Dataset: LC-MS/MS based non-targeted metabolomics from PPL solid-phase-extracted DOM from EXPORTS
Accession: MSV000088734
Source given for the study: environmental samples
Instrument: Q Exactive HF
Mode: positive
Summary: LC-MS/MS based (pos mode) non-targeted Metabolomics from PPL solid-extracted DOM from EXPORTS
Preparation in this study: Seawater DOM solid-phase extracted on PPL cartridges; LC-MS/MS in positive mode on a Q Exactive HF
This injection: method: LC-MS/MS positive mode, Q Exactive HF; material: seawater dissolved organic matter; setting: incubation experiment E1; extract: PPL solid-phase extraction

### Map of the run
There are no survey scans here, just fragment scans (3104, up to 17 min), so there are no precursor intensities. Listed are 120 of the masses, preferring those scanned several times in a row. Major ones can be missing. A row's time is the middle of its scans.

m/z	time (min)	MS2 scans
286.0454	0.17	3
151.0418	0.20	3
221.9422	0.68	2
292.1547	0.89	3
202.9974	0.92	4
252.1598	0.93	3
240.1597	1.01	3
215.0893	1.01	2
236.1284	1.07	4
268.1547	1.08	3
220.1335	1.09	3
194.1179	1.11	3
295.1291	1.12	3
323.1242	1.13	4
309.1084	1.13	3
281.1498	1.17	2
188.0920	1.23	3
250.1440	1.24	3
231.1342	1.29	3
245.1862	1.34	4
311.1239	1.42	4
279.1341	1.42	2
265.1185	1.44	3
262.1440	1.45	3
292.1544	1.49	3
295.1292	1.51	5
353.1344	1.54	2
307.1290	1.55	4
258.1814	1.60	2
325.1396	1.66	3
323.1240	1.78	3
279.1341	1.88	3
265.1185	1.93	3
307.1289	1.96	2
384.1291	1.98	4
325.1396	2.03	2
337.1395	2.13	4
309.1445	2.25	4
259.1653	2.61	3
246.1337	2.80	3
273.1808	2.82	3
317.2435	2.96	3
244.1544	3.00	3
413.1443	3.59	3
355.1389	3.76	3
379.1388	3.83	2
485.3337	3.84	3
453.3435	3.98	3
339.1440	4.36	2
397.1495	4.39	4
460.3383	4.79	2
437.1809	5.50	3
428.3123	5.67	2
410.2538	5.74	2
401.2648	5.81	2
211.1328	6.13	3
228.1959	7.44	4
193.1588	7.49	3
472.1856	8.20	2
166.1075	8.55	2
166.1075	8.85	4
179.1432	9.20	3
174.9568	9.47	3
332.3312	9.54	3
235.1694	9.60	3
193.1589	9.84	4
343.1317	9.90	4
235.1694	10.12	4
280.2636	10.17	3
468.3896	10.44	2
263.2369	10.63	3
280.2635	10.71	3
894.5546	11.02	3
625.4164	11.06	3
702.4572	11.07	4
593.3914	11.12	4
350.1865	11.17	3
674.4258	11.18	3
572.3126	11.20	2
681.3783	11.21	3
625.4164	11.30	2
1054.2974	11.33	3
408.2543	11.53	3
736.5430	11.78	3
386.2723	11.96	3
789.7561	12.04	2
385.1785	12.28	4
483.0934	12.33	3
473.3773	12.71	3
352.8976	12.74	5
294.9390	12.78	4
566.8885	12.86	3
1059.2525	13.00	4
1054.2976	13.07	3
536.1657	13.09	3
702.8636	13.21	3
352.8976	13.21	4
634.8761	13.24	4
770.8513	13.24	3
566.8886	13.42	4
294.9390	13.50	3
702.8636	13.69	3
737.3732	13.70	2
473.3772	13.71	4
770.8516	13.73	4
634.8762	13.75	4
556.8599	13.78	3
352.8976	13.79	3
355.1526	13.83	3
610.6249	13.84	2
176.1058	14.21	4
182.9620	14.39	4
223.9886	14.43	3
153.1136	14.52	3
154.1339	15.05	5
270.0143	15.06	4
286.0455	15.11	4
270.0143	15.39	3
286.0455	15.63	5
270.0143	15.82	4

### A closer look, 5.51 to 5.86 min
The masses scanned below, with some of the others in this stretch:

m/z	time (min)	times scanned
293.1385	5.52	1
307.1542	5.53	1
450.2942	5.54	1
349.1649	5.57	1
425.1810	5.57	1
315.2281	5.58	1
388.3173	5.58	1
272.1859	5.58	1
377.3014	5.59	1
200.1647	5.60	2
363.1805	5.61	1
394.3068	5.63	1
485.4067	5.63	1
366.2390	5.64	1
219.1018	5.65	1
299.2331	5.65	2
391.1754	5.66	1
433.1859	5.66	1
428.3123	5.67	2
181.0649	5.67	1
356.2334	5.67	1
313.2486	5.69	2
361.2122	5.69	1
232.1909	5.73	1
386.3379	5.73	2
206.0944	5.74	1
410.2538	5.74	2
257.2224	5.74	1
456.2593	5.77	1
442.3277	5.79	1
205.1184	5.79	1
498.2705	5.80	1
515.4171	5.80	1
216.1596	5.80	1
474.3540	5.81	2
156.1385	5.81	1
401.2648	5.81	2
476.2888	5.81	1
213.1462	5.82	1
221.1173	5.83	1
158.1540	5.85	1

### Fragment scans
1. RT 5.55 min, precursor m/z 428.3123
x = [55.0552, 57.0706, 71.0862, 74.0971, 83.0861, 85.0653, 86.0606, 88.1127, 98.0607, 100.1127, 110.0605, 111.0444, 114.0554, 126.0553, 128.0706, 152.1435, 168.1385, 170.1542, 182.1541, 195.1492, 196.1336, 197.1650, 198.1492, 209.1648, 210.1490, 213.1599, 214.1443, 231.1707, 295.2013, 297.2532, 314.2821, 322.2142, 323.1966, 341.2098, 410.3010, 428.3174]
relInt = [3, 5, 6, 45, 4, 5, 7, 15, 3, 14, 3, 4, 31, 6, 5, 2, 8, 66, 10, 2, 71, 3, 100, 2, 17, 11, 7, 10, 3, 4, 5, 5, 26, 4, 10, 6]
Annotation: Composition C22H42N3O5+; not identified further. Estimated probability 0.99. Class: Fatty Acyls.
Peaks:
428.3174: C22H42N3O5+ (precursor)
231.1707: C11H23N2O3+
214.1443: C11H20NO3+
213.1599: C11H21N2O2+
210.1490: C12H20NO2+
198.1492: C11H20NO2+
196.1336: C11H18NO2+
182.1541: C11H20NO+
170.1542: C10H20NO+
168.1385: C10H18NO+
128.0706: C6H10NO2+
126.0553: C6H8NO2+
114.0554: C5H8NO2+
100.1127: C6H14N+
88.1127: C5H14N+
86.0606: C4H8NO+
85.0653: C5H9O+
83.0861: C6H11+
74.0971: C4H12N+
71.0862: C5H11+
57.0706: C4H9+

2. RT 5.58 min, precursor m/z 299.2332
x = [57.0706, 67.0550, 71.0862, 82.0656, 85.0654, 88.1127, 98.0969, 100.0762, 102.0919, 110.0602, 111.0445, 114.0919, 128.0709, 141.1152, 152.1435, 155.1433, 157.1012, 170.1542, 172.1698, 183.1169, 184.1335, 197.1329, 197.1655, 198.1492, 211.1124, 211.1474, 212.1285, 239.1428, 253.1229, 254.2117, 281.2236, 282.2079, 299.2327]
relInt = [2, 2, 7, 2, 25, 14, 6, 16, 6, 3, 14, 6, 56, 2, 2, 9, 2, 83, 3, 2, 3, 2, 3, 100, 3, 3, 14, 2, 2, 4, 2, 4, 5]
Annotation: Composition C16H31N2O3+; not identified further. Estimated probability 0.97.
Peaks:
299.2327: C16H31N2O3+ (precursor)
282.2079: C16H28NO3+ (loss of NH3)
254.2117: C15H28NO2+ (loss of CH3NO)
212.1285: C11H18NO3+ (loss of C5H13N)
198.1492: C11H20NO2+
170.1542: C10H20NO+
155.1433: C10H19O+
128.0709: C6H10NO2+
114.0919: C6H12NO+
111.0445: C6H7O2+
102.0919: C5H12NO+
100.0762: C5H10NO+
98.0969: C6H12N+
88.1127: C5H14N+
85.0654: C5H9O+
71.0862: C5H11+

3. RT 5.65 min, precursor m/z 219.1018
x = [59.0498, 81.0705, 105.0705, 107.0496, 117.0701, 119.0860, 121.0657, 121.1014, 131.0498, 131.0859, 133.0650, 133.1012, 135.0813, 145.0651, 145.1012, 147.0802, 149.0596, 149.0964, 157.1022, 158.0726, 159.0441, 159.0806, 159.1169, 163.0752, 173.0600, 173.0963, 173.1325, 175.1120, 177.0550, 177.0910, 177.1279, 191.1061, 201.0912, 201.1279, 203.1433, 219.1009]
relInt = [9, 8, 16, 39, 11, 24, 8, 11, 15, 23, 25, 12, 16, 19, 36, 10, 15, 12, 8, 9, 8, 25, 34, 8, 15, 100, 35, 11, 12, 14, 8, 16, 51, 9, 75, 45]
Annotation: Composition C13H15O3+; not identified further. Estimated probability 1.00.
Peaks:
219.1009: C13H15O3+ (precursor)
201.0912: C13H13O2+ (loss of H2O)
177.0910: C11H13O2+ (loss of C2H2O)
177.0550: C10H9O3+ (loss of C3H6)
175.1120: C12H15O+ (loss of CO2)
173.0963: C12H13O+ (loss of CH2O2)
173.0600: C11H9O2+ (loss of C2H6O)
163.0752: C10H11O2+ (loss of C3H4O)
159.0806: C11H11O+ (loss of C2H4O2)
159.0441: C10H7O2+ (loss of C3H8O)
157.1022: C12H13+ (loss of CH2O3)
149.0964: C10H13O+ (loss of C3H2O2)
149.0596: C9H9O2+ (loss of C4H6O)
147.0802: C10H11O+ (loss of C3H4O2)
145.1012: C11H13+ (loss of C2H2O3)
145.0651: C10H9O+ (loss of C3H6O2)
135.0813: C9H11O+ (loss of C4H4O2)
133.1012: C10H13+ (loss of C3H2O3)
133.0650: C9H9O+ (loss of C4H6O2)
131.0859: C10H11+ (loss of C3H4O3)
131.0498: C9H7O+ (loss of C4H8O2)
121.1014: C9H13+ (loss of C4H2O3)
121.0657: C8H9O+ (loss of C5H6O2)
119.0860: C9H11+
117.0701: C9H9+
107.0496: C7H7O+
105.0705: C8H9+
81.0705: C6H9+
59.0498: C3H7O+

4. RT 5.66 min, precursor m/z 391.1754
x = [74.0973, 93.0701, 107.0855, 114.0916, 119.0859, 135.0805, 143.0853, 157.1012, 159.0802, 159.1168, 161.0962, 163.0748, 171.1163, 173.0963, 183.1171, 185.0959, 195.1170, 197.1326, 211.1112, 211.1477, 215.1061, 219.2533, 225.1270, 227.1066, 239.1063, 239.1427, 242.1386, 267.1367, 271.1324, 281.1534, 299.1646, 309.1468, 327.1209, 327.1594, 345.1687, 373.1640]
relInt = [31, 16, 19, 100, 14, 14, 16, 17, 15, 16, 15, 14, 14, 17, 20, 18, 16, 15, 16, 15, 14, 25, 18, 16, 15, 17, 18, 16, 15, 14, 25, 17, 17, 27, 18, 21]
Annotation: Composition C21H27O7+; not identified further.

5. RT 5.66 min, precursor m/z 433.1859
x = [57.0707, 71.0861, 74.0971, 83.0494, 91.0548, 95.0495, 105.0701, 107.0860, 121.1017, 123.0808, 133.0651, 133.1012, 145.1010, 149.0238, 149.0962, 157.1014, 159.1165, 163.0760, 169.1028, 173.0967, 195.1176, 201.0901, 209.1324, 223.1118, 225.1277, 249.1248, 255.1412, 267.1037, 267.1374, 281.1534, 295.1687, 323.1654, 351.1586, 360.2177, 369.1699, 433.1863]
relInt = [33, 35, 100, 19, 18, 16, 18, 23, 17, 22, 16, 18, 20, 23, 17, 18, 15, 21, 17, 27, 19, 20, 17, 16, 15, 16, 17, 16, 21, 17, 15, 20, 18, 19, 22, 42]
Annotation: Best ion formula, uncertain: C23H29O8+. Estimated probability 0.63.
Ranked candidates for C23H28O8 [M+H]+:
14% CC(=O)OC1CC(C)C2(CC(c3ccoc3)OC2=O)C2CCCC3(CO3)C12OC(C)=O
4% COC(=O)C1(CO)CCCC2=C1C(OC(C)=O)CC(C)C21CC(c2ccoc2)OC1=O
82% not listed
Peaks:
433.1863: C23H29O8+ (precursor)
369.1699: C22H25O5+ (loss of CH2O2 + H2O)
323.1654: C21H23O3+
225.1277: C16H17O+
223.1118: C16H15O+
209.1324: C16H17+
195.1176: C15H15+
173.0967: C12H13O+
163.0760: C10H11O2+
159.1165: C12H15+
157.1014: C12H13+
149.0962: C10H13O+
149.0238: C8H5O3+
145.1010: C11H13+
133.1012: C10H13+
133.0651: C9H9O+
123.0808: C8H11O+
121.1017: C9H13+
107.0860: C8H11+
105.0701: C8H9+
95.0495: C6H7O+
91.0548: C7H7+
83.0494: C5H7O+
71.0861: C5H11+
57.0707: C4H9+

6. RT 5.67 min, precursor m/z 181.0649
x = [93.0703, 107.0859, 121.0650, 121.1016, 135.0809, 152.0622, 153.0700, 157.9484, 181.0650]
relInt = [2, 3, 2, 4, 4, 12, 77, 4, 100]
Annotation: Composition C13H9O+; not identified further. Estimated probability 1.00.
Peaks:
181.0650: C13H9O+ (precursor)
153.0700: C12H9+ (loss of CO)
152.0622: C12H8+•

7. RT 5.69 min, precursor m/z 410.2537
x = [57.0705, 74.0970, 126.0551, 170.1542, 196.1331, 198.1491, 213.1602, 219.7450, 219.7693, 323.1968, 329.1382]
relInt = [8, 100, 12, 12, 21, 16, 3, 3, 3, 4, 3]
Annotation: Formula candidates: C22H36NO6+ 0.74. Under C22H36NO6+: fragment formulas: 198.1491 C11H20NO2+, 196.1331 C11H18NO2+, 170.1542 C10H20NO+, 57.0705 C4H9+.

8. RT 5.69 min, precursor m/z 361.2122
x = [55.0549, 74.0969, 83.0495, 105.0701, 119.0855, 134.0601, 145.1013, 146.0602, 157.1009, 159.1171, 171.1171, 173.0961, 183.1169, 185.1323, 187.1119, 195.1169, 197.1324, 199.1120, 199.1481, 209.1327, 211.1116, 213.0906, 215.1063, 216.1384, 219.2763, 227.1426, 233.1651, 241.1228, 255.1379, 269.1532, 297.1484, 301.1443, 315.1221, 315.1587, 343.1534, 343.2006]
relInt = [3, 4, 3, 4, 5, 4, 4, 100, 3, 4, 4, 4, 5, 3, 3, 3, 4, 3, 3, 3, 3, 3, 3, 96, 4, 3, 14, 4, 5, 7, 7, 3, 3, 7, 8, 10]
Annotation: C20H29N2O4+; most likely C20H28N2O4 as [M+H]+. No structure assigned. Estimated probability 0.84.
Peaks:
255.1379: C17H19O2+
241.1228: C16H17O2+
233.1651: C14H21N2O+
216.1384: C14H18NO+
183.1169: C14H15+
173.0961: C12H13O+
146.0602: C9H8NO+
119.0855: C9H11+
74.0969: C4H12N+

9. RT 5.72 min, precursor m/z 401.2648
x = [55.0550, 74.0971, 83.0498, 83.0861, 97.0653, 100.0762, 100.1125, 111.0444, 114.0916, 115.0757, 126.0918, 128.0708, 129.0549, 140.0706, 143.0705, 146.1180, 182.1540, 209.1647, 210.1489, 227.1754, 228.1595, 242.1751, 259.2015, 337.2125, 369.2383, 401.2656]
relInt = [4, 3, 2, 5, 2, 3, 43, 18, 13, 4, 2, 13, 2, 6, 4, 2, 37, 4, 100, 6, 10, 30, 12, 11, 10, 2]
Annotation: C20H37N2O6+; most likely C20H36N2O6 as [M+H]+. No structure assigned. Estimated probability 1.00. Class: Fatty Acyls.
Ranked candidates for C20H36N2O6 [M+H]+:
24% COC(=O)CCCCC(=O)NCCCCCCNC(=O)CCCCC(=O)OC
3% O=C(O)CCCCCC(=O)NCCCCCCNC(=O)CCCCCC(=O)O
73% not listed
Peaks:
401.2656: C20H37N2O6+ (precursor)
337.2125: C18H29N2O4+
259.2015: C13H27N2O3+
242.1751: C13H24NO3+
228.1595: C12H22NO3+
227.1754: C12H23N2O2+
210.1489: C12H20NO2+
209.1647: C12H21N2O+
182.1540: C11H20NO+
143.0705: C7H11O3+
140.0706: C7H10NO2+
128.0708: C6H10NO2+
115.0757: C6H11O2+
114.0916: C6H12NO+
111.0444: C6H7O2+
100.1125: C6H14N+
83.0861: C6H11+
55.0550: C4H7+

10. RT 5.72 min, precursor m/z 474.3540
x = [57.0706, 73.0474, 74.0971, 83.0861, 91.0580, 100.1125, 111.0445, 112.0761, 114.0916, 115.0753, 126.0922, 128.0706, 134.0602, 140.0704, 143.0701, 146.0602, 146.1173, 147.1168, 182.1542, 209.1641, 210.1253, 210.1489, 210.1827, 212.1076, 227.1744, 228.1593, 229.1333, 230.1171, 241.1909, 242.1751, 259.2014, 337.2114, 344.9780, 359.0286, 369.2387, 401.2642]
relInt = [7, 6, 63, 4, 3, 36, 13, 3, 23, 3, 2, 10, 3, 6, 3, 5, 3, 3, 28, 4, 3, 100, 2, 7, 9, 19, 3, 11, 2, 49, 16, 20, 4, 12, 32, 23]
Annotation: Best ion formula, uncertain: C24H48N3O6+. A better scan would help confirm this. Estimated probability 0.69.
Peaks:
259.2014: C13H27N2O3+
242.1751: C13H24NO3+
228.1593: C12H22NO3+
212.1076: C14H14NO+
210.1489: C12H20NO2+
182.1542: C11H20NO+
146.0602: C9H8NO+
140.0704: C7H10NO2+
128.0706: C6H10NO2+
114.0916: C6H12NO+
111.0445: C6H7O2+
100.1125: C6H14N+
83.0861: C6H11+
74.0971: C4H12N+
57.0706: C4H9+

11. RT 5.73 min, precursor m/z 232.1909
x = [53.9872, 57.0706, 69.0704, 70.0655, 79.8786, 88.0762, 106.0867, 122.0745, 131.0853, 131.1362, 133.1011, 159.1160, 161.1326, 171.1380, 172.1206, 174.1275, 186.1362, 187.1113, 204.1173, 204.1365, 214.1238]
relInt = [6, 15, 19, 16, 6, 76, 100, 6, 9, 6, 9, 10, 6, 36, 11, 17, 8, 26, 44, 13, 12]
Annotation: [M+H]+ of C12H25NO3, probably N,N-bis(2-hydroxyethyl)octanamide, CCCCCCCC(=O)N(CCO)CCO. Estimated probability 0.73. Class: Fatty Acyls. A better scan would help confirm this.
Ranked candidates for C12H25NO3 [M+H]+:
73% N,N-bis(2-hydroxyethyl)octanamide, CCCCCCCC(=O)N(CCO)CCO
27% not listed
Peaks:
171.1380: C10H19O2+ (loss of C2H7NO)
161.1326: C12H17+
133.1011: C10H13+
106.0867: C4H12NO2+ (*N(CCO)CCO)
88.0762: C4H10NO+
70.0655: C4H8N+
69.0704: C5H9+
57.0706: C4H9+ (*CCCC)

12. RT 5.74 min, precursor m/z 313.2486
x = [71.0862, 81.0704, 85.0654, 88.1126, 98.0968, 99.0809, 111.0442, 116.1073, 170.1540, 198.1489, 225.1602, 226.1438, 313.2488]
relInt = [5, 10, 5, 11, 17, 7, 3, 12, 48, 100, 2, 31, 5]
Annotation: Composition C17H33N2O3+; not identified further. Estimated probability 1.00.
Peaks:
313.2488: C17H33N2O3+ (precursor)
226.1438: C12H20NO3+ (loss of C5H13N)
198.1489: C11H20NO2+
170.1540: C10H20NO+
116.1073: C6H14NO+
99.0809: C6H11O+
98.0968: C6H12N+
88.1126: C5H14N+
85.0654: C5H9O+
81.0704: C6H9+
71.0862: C5H11+

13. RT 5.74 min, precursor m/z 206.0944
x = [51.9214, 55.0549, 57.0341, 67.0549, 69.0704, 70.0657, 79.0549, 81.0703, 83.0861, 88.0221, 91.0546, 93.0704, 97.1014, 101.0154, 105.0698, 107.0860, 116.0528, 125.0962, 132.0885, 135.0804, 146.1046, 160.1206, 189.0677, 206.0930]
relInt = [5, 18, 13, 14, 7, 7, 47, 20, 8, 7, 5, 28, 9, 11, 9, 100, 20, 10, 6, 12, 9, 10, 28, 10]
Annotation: C9H17ClNO2+; most likely C9H13ClO2 as [M+NH4]+. No structure assigned. Estimated probability 0.87.
Peaks:
206.0930: C9H17ClNO2+ (precursor)
189.0677: C9H14ClO2+ (loss of NH3)
125.0962: C8H13O+ (loss of CH4ClNO)
107.0860: C8H11+
105.0698: C8H9+
101.0154: C5H6Cl+
97.1014: C7H13+
93.0704: C7H9+
91.0546: C7H7+
83.0861: C6H11+
81.0703: C6H9+
79.0549: C6H7+
69.0704: C5H9+
67.0549: C5H7+
57.0341: C3H5O+
55.0549: C4H7+

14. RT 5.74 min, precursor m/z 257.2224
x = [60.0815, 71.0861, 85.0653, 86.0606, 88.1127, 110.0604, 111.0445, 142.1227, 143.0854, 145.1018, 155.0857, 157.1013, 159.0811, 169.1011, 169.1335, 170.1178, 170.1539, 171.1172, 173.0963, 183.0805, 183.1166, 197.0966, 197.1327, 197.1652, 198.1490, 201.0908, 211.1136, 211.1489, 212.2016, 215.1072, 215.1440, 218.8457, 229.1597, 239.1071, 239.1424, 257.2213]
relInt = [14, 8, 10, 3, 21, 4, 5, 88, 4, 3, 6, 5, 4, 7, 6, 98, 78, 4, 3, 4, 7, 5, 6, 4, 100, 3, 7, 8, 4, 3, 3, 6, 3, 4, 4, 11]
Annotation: C14H29N2O2+; most likely C14H28N2O2 as [M+H]+. No structure assigned. Estimated probability 0.97.
Peaks:
257.2213: C14H29N2O2+ (precursor)
198.1490: C11H20NO2+ (loss of C3H9N)
170.1539: C10H20NO+ (loss of C4H9NO)
170.1178: C9H16NO2+ (loss of C5H13N)
169.1335: C9H17N2O+ (loss of C5H12O)
142.1227: C8H16NO+
111.0445: C6H7O2+
88.1127: C5H14N+
85.0653: C5H9O+
71.0861: C5H11+
60.0815: C3H10N+

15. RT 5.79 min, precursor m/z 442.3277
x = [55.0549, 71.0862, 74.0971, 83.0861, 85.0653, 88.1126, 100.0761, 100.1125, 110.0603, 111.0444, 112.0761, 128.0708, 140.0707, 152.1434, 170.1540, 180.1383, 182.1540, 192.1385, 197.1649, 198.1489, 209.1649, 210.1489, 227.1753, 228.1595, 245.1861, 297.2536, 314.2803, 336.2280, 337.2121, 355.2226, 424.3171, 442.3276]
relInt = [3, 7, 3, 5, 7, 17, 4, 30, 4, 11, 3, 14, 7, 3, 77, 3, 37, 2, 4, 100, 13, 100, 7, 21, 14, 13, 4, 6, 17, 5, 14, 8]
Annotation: Composition C23H44N3O5+; not identified further. Estimated probability 0.98.
Peaks:
442.3276: C23H44N3O5+ (precursor)
424.3171: C23H42N3O4+ (loss of H2O)
314.2803: C17H36N3O2+
297.2536: C17H33N2O2+
245.1861: C12H25N2O3+
228.1595: C12H22NO3+
227.1753: C12H23N2O2+
210.1489: C12H20NO2+
209.1649: C12H21N2O+
198.1489: C11H20NO2+
197.1649: C11H21N2O+
182.1540: C11H20NO+
170.1540: C10H20NO+
140.0707: C7H10NO2+
128.0708: C6H10NO2+
111.0444: C6H7O2+
110.0603: C6H8NO+
100.1125: C6H14N+
100.0761: C5H10NO+
88.1126: C5H14N+
85.0653: C5H9O+
83.0861: C6H11+
71.0862: C5H11+

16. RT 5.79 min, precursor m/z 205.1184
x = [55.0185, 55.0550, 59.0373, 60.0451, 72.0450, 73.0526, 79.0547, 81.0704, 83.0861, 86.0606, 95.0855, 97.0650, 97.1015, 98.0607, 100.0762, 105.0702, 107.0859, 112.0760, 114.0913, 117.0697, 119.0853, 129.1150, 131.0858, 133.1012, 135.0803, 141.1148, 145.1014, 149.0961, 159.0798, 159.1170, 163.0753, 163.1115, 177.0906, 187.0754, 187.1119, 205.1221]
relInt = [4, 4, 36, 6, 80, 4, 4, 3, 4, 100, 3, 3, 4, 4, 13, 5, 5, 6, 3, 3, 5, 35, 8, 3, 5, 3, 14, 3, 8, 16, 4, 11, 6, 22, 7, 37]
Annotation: C8H17N2O4+; most likely C8H16N2O4 as [M+H]+. No structure assigned. Estimated probability 0.96.
Ranked candidates for C8H16N2O4 [M+H]+:
37% (8-amino-8-oxooctyl) nitrate, NC(=O)CCCCCCCO[N+](=O)[O-]
63% not listed
Peaks:
112.0760: C6H10NO+ (loss of C2H7NO3)
100.0762: C5H10NO+
98.0607: C5H8NO+
97.1015: C7H13+
86.0606: C4H8NO+
83.0861: C6H11+
79.0547: C6H7+
72.0450: C3H6NO+
60.0451: C2H6NO+
55.0550: C4H7+

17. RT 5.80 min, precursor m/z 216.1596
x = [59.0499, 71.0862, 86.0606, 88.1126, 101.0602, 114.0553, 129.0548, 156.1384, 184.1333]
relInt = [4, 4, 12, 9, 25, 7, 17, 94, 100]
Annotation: C11H22NO3+; most likely C11H21NO3 as [M+H]+. No structure assigned. Estimated probability 1.00. Class: Fatty Acyls.
Peaks:
184.1333: C10H18NO2+ (loss of CH4O)
156.1384: C9H18NO+ (loss of C2H4O2)
129.0548: C6H9O3+ (loss of C5H13N)
114.0553: C5H8NO2+
101.0602: C5H9O2+
88.1126: C5H14N+
86.0606: C4H8NO+
71.0862: C5H11+

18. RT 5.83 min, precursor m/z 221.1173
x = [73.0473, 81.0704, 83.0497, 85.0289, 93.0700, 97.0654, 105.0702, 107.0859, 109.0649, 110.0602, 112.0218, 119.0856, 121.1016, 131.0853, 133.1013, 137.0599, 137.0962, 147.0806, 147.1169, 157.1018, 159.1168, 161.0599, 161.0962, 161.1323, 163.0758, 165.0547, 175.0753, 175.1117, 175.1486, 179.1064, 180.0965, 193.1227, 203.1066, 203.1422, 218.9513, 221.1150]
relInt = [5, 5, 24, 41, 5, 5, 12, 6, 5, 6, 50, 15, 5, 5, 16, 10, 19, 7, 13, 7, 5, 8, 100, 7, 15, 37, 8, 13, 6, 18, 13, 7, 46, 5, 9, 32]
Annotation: Composition C13H17O3+; not identified further. Estimated probability 1.00.
Ranked candidates for C13H16O3 [M+H]+:
18% CC(=O)C=CC12OC1(C)C=CC(=O)C2(C)C
82% not listed
Peaks:
203.1066: C13H15O2+ (loss of H2O)
193.1227: C12H17O2+ (loss of CO)
179.1064: C11H15O2+ (loss of C2H2O)
175.1117: C12H15O+ (loss of CH2O2)
175.0753: C11H11O2+ (loss of C2H6O)
165.0547: C9H9O3+ (loss of C4H8)
163.0758: C10H11O2+ (loss of C3H6O)
161.0962: C11H13O+ (loss of C2H4O2)
161.0599: C10H9O2+ (loss of C3H8O)
159.1168: C12H15+ (loss of CH2O3)
157.1018: C12H13+ (loss of CH2O2 + H2O)
147.1169: C11H15+ (loss of C2H2O3)
147.0806: C10H11O+ (loss of C3H6O2)
137.0962: C9H13O+ (loss of C4H4O2)
137.0599: C8H9O2+ (loss of C5H8O)
133.1013: C10H13+ (loss of C3H4O3)
131.0853: C10H11+ (loss of C3H6O3)
121.1016: C9H13+
119.0856: C9H11+
109.0649: C7H9O+
107.0859: C8H11+
105.0702: C8H9+
97.0654: C6H9O+
93.0700: C7H9+
85.0289: C4H5O2+
83.0497: C5H7O+
81.0704: C6H9+

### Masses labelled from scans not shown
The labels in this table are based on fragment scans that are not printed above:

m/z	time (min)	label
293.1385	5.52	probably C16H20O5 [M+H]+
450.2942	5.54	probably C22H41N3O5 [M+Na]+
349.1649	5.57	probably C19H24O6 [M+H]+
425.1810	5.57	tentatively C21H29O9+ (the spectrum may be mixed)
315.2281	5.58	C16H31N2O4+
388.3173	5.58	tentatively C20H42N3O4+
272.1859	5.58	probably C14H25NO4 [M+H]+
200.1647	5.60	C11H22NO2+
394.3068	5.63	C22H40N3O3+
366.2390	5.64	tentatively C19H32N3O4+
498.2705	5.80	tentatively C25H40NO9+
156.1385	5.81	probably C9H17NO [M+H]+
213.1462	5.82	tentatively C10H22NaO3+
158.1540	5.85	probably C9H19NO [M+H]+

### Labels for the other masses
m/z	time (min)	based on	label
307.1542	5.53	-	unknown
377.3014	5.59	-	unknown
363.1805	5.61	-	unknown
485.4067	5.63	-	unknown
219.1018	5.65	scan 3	C13H15O3+
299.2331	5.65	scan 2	C16H31N2O3+
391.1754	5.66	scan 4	probably C21H27O7+
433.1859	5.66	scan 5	tentatively C23H29O8+
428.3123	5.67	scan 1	C22H42N3O5+
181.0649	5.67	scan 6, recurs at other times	C13H9O+ (perhaps background, or a peak's tail)
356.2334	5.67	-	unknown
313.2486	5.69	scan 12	C17H33N2O3+
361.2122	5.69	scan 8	probably C20H28N2O4 [M+H]+
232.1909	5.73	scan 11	likely N,N-bis(2-hydroxyethyl)octanamide, C12H25NO3 [M+H]+, usually a lab contaminant
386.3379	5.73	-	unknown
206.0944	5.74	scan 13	probably C9H13ClO2 [M+NH4]+
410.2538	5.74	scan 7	unknown
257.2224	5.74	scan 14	probably C14H28N2O2 [M+H]+
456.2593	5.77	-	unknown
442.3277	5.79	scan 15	C23H44N3O5+
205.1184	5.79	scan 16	probably C8H16N2O4 [M+H]+
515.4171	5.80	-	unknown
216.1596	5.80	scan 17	probably C11H21NO3 [M+H]+
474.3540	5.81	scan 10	tentatively C24H48N3O6+
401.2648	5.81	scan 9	probably C20H36N2O6 [M+H]+
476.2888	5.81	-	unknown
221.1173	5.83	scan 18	C13H17O3+